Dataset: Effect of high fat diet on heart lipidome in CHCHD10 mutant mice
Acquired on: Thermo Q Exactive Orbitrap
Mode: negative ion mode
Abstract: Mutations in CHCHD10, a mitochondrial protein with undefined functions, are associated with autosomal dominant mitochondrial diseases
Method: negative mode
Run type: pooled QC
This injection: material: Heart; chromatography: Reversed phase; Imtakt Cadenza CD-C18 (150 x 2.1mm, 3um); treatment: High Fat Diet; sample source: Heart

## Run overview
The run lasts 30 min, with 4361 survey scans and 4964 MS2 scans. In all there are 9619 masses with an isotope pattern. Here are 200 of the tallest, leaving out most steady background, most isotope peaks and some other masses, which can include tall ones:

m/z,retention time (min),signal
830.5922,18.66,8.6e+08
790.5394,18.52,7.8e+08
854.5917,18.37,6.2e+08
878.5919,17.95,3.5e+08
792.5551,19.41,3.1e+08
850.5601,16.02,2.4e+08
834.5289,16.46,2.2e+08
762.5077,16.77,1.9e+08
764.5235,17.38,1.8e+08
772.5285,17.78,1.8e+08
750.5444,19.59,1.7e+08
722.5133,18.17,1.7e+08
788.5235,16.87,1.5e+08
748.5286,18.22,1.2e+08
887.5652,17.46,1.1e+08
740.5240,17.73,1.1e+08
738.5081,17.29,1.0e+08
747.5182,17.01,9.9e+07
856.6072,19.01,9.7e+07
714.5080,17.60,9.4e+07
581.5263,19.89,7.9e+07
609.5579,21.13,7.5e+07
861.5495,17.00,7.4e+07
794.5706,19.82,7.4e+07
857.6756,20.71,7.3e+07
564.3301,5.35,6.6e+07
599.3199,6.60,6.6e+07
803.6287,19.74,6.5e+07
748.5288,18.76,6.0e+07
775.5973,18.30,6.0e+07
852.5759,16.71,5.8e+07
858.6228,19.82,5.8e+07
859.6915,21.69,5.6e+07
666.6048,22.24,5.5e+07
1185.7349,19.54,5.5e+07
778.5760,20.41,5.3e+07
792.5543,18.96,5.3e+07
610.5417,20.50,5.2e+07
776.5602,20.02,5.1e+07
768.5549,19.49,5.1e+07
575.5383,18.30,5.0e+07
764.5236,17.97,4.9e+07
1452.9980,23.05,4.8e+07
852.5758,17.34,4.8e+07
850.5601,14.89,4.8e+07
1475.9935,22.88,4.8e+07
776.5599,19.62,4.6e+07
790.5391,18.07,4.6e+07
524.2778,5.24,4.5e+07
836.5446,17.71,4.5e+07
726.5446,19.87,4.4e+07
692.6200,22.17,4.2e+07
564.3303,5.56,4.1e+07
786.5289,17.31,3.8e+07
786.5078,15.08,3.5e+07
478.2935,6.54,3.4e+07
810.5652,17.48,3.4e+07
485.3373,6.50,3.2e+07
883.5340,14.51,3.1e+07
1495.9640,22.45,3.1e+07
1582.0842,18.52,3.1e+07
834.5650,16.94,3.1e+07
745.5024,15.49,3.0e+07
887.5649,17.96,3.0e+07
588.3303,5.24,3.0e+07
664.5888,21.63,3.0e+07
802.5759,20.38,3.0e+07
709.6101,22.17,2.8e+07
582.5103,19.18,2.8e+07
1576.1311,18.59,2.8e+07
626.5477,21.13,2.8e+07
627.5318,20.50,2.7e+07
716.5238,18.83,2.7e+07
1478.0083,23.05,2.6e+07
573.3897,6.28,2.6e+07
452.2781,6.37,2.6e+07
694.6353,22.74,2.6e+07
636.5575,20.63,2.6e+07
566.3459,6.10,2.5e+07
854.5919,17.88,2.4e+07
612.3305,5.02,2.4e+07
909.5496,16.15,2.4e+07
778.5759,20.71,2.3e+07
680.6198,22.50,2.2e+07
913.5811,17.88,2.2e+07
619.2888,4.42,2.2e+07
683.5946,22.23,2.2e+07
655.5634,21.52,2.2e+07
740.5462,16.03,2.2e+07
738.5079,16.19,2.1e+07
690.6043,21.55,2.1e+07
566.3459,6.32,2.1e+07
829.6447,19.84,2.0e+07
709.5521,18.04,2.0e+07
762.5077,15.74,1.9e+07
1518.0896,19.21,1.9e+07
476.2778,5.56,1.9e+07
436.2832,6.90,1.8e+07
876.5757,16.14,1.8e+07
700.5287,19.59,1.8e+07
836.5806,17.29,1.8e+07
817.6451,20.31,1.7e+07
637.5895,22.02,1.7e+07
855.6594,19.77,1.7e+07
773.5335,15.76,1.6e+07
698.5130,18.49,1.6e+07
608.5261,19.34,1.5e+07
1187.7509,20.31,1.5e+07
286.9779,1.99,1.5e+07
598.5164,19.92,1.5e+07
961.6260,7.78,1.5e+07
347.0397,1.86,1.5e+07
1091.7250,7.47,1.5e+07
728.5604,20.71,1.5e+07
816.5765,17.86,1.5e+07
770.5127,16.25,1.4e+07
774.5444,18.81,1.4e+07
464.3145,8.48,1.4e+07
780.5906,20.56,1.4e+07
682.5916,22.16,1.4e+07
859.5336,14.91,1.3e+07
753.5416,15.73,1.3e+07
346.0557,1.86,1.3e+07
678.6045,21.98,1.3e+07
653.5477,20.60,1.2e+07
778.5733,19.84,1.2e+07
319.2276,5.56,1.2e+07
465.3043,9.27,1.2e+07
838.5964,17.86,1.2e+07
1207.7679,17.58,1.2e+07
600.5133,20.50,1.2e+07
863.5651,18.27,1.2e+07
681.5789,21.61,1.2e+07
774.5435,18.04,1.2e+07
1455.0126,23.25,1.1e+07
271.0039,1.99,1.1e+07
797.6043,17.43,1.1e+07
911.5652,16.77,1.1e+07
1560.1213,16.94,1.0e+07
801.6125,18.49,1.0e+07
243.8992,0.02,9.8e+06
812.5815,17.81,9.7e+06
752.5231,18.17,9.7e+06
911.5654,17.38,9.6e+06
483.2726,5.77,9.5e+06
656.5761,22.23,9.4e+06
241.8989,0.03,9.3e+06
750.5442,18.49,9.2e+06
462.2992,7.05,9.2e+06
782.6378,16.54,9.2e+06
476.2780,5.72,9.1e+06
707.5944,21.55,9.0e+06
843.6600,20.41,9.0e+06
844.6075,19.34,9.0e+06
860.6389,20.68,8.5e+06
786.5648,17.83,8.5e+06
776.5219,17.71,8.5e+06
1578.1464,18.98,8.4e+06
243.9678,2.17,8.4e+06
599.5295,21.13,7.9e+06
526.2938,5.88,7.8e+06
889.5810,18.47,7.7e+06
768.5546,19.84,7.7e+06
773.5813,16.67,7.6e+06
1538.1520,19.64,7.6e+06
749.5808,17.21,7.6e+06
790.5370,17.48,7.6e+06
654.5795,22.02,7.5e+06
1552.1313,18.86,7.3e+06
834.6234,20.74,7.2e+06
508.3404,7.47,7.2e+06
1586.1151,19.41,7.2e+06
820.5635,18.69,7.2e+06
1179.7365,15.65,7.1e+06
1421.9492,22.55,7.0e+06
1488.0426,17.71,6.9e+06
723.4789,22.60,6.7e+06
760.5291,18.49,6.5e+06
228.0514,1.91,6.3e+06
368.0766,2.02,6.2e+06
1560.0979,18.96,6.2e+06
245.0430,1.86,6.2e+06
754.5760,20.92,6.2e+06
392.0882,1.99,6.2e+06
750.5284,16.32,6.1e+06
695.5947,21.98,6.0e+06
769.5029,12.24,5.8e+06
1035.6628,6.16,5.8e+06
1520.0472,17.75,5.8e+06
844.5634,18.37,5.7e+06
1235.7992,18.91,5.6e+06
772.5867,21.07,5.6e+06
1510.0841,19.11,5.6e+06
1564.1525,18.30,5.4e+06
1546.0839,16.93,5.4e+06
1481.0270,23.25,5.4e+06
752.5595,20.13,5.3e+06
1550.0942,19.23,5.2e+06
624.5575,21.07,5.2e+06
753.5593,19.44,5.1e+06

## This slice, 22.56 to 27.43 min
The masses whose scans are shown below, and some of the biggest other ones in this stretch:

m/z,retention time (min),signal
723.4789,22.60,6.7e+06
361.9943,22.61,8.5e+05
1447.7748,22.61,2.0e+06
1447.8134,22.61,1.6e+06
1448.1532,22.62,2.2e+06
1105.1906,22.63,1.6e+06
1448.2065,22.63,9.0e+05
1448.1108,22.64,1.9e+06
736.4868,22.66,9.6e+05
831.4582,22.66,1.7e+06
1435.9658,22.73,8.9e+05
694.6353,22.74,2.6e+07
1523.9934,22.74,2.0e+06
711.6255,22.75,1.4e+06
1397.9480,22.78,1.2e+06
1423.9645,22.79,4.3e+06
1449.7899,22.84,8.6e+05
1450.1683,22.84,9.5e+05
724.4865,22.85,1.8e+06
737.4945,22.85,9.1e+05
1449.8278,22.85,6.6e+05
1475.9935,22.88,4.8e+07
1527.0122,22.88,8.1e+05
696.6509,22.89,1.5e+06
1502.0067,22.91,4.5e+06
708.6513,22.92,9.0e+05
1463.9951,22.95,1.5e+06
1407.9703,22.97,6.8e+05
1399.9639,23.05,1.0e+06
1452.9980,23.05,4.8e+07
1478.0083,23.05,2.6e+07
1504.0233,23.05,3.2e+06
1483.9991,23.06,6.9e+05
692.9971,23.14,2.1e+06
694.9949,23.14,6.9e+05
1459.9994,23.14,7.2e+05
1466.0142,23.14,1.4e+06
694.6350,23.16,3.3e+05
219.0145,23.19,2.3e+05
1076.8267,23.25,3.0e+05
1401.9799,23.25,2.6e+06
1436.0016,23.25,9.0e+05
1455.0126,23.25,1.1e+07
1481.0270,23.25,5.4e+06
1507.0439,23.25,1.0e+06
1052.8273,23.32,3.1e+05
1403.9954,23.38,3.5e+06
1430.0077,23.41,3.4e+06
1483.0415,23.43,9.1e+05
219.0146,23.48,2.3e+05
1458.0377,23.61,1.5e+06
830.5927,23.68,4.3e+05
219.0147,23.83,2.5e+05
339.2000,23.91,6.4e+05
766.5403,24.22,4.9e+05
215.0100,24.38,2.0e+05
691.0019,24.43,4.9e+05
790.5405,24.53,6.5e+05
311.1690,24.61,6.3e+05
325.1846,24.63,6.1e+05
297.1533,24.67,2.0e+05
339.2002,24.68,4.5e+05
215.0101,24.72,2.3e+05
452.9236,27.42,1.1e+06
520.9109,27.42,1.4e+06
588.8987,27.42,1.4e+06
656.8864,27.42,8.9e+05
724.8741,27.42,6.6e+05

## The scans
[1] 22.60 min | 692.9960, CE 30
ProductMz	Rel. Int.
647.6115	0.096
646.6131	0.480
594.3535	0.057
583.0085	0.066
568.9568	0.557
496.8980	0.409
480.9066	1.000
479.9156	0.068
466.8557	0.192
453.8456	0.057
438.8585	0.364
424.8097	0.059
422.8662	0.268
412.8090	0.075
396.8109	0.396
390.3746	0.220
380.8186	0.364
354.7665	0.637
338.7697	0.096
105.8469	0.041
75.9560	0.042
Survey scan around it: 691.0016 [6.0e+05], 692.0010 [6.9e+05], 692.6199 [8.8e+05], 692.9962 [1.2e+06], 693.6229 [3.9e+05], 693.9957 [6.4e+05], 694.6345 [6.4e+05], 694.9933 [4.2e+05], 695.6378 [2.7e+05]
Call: Reads as inorganic or metal-containing ion. The spectrum may be mixed.

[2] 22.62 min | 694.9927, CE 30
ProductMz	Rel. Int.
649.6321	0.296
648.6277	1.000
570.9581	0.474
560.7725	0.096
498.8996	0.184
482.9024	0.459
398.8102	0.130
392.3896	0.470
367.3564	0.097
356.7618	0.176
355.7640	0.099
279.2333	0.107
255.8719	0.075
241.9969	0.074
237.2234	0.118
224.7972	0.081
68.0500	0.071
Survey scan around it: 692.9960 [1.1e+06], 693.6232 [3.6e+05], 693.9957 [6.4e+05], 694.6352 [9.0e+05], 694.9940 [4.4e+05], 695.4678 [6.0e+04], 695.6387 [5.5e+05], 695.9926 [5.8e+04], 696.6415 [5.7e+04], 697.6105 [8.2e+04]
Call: Reads as inorganic or metal-containing ion. The spectrum may be mixed.

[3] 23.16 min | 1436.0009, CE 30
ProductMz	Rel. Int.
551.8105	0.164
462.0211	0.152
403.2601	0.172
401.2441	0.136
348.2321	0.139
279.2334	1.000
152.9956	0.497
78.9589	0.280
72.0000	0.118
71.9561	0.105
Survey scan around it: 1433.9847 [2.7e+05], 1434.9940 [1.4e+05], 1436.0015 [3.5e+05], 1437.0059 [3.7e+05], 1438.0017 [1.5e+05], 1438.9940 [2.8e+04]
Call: Tentative composition C81H145O16P2-.
Annotated peaks:
  78.9589 = O3P-
  152.9956 = C3H6O5P-
  279.2334 = C18H31O2-

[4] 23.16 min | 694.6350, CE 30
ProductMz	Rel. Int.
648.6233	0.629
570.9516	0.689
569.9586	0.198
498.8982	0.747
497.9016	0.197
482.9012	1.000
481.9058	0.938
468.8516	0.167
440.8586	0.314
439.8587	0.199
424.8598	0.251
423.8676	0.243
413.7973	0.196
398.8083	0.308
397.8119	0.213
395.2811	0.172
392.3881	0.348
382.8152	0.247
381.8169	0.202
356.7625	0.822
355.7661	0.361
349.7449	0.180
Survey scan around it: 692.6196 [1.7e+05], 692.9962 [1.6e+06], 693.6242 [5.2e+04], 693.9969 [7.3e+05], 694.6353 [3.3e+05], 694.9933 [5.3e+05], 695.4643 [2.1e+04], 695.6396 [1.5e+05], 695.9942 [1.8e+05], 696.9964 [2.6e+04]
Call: Ion formula C43H84NO5-; adduct and structure open. Some main peaks are unassigned, so the spectrum may be mixed. The spectrum may be mixed.

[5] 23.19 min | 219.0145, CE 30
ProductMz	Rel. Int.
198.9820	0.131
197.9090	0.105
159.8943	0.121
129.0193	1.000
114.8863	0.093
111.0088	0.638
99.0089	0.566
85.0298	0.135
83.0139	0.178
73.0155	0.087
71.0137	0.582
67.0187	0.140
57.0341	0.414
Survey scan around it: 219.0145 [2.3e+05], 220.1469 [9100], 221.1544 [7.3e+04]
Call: Ion formula C7H7O8-; adduct and structure open.
Annotated peaks:
  57.0341 = C3H5O- loss of C4H2O7
  67.0187 = C4H3O- loss of C3H4O7
  71.0137 = C3H3O2- loss of C4H4O6
  83.0139 = C4H3O2- loss of C3H4O6
  85.0298 = C4H5O2- loss of C3H2O6
  99.0089 = C4H3O3- loss of C3H4O5
  111.0088 = C5H3O3- loss of C2H4O5
  129.0193 = C5H5O4- loss of C2H2O4

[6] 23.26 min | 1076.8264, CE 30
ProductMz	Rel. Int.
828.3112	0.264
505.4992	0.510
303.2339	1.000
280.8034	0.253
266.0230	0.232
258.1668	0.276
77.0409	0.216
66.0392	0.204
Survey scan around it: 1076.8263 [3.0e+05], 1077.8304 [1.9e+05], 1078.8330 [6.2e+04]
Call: Tentative composition C63H115NO10P-.
Annotated peaks:
  266.0230 = C11H9NO5P-
  303.2339 = C20H31O2-
  505.4992 = C34H65O2-

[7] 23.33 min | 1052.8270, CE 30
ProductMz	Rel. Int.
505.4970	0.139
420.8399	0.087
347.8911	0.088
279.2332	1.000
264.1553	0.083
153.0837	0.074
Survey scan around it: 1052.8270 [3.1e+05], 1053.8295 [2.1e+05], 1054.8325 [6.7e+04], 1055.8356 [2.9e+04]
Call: Ion C61H115NO10P-, likely [M+CH3COO]- of C59H112NO8P; structure open.
Annotated peaks:
  279.2332 = C18H31O2-

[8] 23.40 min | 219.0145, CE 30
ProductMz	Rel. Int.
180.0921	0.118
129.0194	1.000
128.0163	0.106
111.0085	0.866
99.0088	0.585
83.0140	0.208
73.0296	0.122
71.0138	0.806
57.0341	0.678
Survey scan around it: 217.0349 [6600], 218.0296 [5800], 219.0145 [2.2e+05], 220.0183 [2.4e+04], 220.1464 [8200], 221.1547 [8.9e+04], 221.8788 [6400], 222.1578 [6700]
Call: Ion formula C7H7O8-; adduct and structure open.
Annotated peaks:
  57.0341 = C3H5O- loss of C4H2O7
  71.0138 = C3H3O2- loss of C4H4O6
  73.0296 = C3H5O2- loss of C4H2O6
  83.0140 = C4H3O2- loss of C3H4O6
  99.0088 = C4H3O3- loss of C3H4O5
  111.0085 = C5H3O3- loss of C2H4O5
  129.0194 = C5H5O4- loss of C2H2O4

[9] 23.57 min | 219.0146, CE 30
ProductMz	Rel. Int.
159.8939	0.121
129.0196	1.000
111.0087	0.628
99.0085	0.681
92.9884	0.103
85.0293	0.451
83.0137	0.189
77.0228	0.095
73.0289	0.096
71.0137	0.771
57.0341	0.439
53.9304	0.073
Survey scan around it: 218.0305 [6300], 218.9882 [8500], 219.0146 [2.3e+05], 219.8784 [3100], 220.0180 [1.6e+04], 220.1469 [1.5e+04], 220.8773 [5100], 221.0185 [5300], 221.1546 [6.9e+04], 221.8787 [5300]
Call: Ion formula C7H7O8-; adduct and structure open.
Annotated peaks:
  57.0341 = C3H5O- loss of C4H2O7
  71.0137 = C3H3O2- loss of C4H4O6
  73.0289 = C3H5O2- loss of C4H2O6
  83.0137 = C4H3O2- loss of C3H4O6
  85.0293 = C4H5O2- loss of C3H2O6
  99.0085 = C4H3O3- loss of C3H4O5
  111.0087 = C5H3O3- loss of C2H4O5
  129.0196 = C5H5O4- loss of C2H2O4

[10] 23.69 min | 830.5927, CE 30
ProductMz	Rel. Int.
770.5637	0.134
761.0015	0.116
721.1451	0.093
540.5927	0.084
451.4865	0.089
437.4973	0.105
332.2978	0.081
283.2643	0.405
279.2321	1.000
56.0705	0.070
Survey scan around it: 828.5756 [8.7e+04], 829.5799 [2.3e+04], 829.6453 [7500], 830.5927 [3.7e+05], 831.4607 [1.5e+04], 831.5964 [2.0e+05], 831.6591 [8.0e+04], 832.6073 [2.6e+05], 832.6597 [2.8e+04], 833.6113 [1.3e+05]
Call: Ion C45H85NO10P-, likely [M+HCOO]- of C44H84NO8P; structure open. Class: Glycerophospholipids.
Annotated peaks:
  279.2321 = C18H31O2-
  283.2643 = C18H35O2-

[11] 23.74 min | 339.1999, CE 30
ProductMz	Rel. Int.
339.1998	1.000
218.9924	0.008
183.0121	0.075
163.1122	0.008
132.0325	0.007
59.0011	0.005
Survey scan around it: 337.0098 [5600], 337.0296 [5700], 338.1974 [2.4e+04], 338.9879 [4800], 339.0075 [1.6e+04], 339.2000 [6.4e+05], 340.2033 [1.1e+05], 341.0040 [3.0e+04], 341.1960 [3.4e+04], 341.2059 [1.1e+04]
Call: Tentative composition C19H31O3S-.
Annotated peaks:
  163.1122 = C11H15O- loss of C8H16O2S
  183.0121 = C8H7O3S- loss of C11H24
  339.1998 = C19H31O3S- (precursor)

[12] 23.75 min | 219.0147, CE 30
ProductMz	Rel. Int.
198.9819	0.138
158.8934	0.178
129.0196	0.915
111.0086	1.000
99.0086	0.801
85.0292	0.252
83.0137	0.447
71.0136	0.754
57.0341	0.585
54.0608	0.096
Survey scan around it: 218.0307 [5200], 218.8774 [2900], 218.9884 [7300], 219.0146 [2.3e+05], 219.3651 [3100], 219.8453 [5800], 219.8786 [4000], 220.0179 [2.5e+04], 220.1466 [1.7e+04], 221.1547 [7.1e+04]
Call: Ion formula C7H7O8-; adduct and structure open.
Annotated peaks:
  57.0341 = C3H5O- loss of C4H2O7
  71.0136 = C3H3O2- loss of C4H4O6
  83.0137 = C4H3O2- loss of C3H4O6
  85.0292 = C4H5O2- loss of C3H2O6
  99.0086 = C4H3O3- loss of C3H4O5
  111.0086 = C5H3O3- loss of C2H4O5
  129.0196 = C5H5O4- loss of C2H2O4

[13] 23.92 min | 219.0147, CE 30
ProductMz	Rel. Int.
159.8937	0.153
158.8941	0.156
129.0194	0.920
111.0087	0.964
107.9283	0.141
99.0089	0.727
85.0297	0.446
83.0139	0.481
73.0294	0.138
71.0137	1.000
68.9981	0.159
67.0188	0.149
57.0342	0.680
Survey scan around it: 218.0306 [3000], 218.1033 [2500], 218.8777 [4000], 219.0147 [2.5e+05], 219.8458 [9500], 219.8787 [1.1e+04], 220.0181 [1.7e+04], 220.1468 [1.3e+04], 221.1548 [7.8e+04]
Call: Ion formula C7H7O8-; adduct and structure open.
Annotated peaks:
  57.0342 = C3H5O- loss of C4H2O7
  67.0188 = C4H3O- loss of C3H4O7
  68.9981 = C3HO2- loss of C4H6O6
  71.0137 = C3H3O2- loss of C4H4O6
  73.0294 = C3H5O2- loss of C4H2O6
  83.0139 = C4H3O2- loss of C3H4O6
  85.0297 = C4H5O2- loss of C3H2O6
  99.0089 = C4H3O3- loss of C3H4O5
  111.0087 = C5H3O3- loss of C2H4O5
  129.0194 = C5H5O4- loss of C2H2O4

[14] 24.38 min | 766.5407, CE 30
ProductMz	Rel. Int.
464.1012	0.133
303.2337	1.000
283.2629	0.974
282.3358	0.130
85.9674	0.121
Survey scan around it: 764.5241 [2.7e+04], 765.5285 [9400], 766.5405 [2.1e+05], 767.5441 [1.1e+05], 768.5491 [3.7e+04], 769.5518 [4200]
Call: Likely the lipid PE 38:4 (C43H78NO8P, [M-H]-).

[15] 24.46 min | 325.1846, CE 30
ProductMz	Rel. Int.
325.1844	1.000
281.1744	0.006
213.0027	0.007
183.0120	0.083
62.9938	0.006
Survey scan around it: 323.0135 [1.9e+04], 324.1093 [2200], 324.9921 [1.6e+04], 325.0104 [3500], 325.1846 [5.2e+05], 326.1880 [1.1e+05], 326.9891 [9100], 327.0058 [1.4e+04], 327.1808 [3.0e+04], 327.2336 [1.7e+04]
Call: Ion C18H29O3S-, likely [M-H]- of C18H30O3S; structure open. Class: Benzene and substituted derivatives.
Annotated peaks:
  183.0120 = C8H7O3S- loss of C10H22
  325.1844 = C18H29O3S- (precursor)

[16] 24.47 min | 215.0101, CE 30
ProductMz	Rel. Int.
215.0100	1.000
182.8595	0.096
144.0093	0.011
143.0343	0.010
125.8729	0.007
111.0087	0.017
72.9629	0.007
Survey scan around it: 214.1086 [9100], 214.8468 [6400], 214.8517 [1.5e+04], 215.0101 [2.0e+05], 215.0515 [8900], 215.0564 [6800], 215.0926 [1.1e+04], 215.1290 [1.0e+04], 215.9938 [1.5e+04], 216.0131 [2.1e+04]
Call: Reads as inorganic or metal-containing ion.

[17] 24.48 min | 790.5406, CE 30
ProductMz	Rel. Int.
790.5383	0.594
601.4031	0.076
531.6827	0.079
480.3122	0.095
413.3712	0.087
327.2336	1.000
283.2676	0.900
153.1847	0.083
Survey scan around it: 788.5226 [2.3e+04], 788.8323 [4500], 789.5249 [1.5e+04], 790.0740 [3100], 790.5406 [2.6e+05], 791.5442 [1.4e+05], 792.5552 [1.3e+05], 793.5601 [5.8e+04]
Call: Ion C45H77NO8P-, likely [M-H]- of C45H78NO8P; structure open. Class: Glycerophospholipids.
Annotated peaks:
  327.2336 = C22H31O2-
  480.3122 = C30H42NO4-
  601.4031 = C36H58O5P- loss of C9H19NO3
  790.5383 = C45H77NO8P- (precursor)

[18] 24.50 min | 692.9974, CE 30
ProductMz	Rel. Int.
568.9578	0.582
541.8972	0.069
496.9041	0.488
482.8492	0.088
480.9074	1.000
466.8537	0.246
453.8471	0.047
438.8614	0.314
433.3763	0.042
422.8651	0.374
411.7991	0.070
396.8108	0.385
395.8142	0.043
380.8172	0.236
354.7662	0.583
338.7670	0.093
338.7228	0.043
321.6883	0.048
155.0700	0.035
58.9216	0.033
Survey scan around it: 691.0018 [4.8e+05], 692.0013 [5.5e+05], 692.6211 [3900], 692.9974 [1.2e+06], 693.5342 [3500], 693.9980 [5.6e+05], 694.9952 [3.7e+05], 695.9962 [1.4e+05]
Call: Reads as inorganic or metal-containing ion.

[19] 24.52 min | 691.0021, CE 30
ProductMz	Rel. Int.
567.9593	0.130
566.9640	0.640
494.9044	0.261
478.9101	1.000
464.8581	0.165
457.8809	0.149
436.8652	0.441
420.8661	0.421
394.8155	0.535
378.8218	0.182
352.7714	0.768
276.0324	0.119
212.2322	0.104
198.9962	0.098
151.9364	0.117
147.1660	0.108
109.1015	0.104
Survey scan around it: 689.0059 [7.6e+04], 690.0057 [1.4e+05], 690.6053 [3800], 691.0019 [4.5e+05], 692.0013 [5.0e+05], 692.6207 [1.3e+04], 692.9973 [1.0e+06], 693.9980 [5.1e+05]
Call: Reads as inorganic or metal-containing ion.

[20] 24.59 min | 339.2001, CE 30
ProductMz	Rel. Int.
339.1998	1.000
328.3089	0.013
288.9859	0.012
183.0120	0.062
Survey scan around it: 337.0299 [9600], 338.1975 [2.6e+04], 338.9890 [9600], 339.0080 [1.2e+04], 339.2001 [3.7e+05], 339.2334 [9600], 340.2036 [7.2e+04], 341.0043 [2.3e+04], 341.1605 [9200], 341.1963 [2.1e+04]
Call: Tentative composition C19H31O3S-.
Possible structures for C19H32O3S [M-H]- (probability):
  4-tridecan-3-ylbenzenesulfonic acid, CCCCCCCCCCC(CC)c1ccc(S(=O)(=O)O)cc1: 0.12
  something else: 0.88
Annotated peaks:
  183.0120 = C8H7O3S- loss of C11H24
  339.1998 = C19H31O3S- (precursor)

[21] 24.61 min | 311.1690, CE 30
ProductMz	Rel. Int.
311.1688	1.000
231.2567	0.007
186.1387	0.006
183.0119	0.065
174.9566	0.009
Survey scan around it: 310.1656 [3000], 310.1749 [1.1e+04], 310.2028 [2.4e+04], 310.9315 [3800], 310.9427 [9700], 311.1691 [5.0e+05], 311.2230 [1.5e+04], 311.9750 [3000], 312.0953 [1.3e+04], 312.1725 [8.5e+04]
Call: Ion C17H27O3S-, likely [M-H]- of C17H28O3S; structure open.
Possible structures for C17H28O3S [M-H]- (probability):
  C11-LAS, CCCCCCC(CCCC)c1ccc(S(=O)(=O)O)cc1: 0.17
  4-undecan-3-ylbenzenesulfonic acid, CCCCCCCCC(CC)c1ccc(S(=O)(=O)O)cc1: 0.08
  4-undecylbenzenesulfonic acid, CCCCCCCCCCCc1ccc(S(=O)(=O)O)cc1: 0.05
  something else: 0.70
Annotated peaks:
  183.0119 = C8H7O3S- loss of C9H20
  311.1688 = C17H27O3S- (precursor)

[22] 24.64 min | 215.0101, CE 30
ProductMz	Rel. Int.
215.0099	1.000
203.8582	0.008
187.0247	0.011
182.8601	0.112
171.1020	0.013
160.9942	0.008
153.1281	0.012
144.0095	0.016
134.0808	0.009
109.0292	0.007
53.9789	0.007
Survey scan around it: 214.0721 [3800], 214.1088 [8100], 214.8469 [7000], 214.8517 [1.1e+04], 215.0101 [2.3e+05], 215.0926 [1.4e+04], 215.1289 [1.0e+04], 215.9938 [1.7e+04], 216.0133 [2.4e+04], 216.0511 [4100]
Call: Reads as inorganic or metal-containing ion. A better scan would help confirm this.

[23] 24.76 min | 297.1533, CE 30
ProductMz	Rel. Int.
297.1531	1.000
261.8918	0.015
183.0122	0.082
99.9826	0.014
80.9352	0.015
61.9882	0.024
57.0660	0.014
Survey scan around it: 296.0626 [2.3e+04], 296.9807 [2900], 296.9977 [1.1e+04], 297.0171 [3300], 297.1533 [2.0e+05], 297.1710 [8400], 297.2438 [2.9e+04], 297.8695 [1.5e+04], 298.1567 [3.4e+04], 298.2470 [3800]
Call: Tentative formulas, best first: C16H25O3S- 0.10.

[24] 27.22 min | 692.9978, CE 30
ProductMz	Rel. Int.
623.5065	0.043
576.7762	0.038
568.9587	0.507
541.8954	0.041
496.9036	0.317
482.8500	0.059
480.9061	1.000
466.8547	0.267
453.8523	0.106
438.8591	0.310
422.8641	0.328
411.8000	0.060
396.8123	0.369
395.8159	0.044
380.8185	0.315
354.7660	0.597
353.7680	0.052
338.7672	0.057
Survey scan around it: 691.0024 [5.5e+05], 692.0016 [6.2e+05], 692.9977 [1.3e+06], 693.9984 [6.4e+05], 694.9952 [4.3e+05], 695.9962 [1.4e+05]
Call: Reads as inorganic or metal-containing ion.

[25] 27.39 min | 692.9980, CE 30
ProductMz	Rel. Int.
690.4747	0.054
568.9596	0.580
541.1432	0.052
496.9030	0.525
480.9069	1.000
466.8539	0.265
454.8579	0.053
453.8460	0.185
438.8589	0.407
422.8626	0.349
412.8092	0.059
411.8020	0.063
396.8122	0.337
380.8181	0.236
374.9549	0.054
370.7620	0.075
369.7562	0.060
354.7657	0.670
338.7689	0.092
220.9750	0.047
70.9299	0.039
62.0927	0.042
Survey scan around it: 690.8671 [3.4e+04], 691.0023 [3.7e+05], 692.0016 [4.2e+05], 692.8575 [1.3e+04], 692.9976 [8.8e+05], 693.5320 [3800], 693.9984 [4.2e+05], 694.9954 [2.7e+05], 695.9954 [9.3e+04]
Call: Reads as inorganic or metal-containing ion.

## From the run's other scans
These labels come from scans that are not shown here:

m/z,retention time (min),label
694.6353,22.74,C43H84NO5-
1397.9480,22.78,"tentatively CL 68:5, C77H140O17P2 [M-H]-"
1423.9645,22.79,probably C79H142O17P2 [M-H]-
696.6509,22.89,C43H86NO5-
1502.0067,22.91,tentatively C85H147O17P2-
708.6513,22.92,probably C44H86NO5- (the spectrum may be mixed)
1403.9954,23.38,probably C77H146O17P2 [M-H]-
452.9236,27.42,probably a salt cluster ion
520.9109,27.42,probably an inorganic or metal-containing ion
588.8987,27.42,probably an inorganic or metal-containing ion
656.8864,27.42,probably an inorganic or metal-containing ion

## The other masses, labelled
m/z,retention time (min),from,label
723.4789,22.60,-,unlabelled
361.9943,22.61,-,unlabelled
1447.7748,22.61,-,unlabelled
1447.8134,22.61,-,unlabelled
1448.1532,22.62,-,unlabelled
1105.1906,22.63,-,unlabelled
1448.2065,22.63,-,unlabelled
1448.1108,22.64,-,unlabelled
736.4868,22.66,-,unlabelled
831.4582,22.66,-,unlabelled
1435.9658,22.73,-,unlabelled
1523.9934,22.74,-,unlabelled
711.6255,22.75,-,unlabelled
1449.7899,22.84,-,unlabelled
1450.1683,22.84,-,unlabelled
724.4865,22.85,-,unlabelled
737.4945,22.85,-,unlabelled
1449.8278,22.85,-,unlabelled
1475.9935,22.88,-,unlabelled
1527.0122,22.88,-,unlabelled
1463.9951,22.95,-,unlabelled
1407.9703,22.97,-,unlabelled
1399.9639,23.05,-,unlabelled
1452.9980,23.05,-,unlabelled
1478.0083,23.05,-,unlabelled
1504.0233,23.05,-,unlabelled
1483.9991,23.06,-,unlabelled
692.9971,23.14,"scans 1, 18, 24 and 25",probably an inorganic or metal-containing ion
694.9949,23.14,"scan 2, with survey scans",probably an isotope peak of 692.9971
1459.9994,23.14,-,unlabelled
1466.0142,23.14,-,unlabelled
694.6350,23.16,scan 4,probably C43H84NO5- (the spectrum may be mixed)
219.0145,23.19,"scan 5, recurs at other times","C7H7O8- (perhaps background, or a peak's tail)"
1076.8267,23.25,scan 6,tentatively C63H115NO10P-
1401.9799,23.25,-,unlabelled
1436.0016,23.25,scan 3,tentatively C81H145O16P2-
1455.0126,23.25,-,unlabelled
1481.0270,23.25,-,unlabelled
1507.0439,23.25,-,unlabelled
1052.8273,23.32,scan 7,probably C59H112NO8P [M+CH3COO]-
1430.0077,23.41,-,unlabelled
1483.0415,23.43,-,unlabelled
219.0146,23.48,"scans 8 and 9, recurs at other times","C7H7O8- (perhaps background, or a peak's tail)"
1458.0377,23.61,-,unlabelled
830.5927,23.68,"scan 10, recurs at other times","probably C44H84NO8P [M+HCOO]- (perhaps background, or a peak's tail)"
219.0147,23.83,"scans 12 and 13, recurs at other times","C7H7O8- (perhaps background, or a peak's tail)"
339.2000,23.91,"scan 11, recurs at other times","tentatively C19H31O3S- (perhaps background, or a peak's tail)"
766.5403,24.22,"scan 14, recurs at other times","likely PE 38:4, C43H78NO8P [M-H]- (perhaps background, or a peak's tail)"
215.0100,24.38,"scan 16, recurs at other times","probably an inorganic or metal-containing ion (perhaps background, or a peak's tail)"
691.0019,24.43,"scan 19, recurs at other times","probably an inorganic or metal-containing ion (perhaps background, or a peak's tail)"
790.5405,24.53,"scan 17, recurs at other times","probably C45H78NO8P [M-H]- (perhaps background, or a peak's tail)"
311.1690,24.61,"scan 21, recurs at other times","probably C17H28O3S [M-H]- (perhaps background, or a peak's tail)"
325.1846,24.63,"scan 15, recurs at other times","probably C18H30O3S [M-H]- (perhaps background, or a peak's tail)"
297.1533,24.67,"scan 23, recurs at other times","unlabelled (perhaps background, or a peak's tail)"
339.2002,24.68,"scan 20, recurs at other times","tentatively C19H31O3S- (perhaps background, or a peak's tail)"
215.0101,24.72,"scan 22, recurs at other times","probably an inorganic or metal-containing ion (perhaps background, or a peak's tail)"
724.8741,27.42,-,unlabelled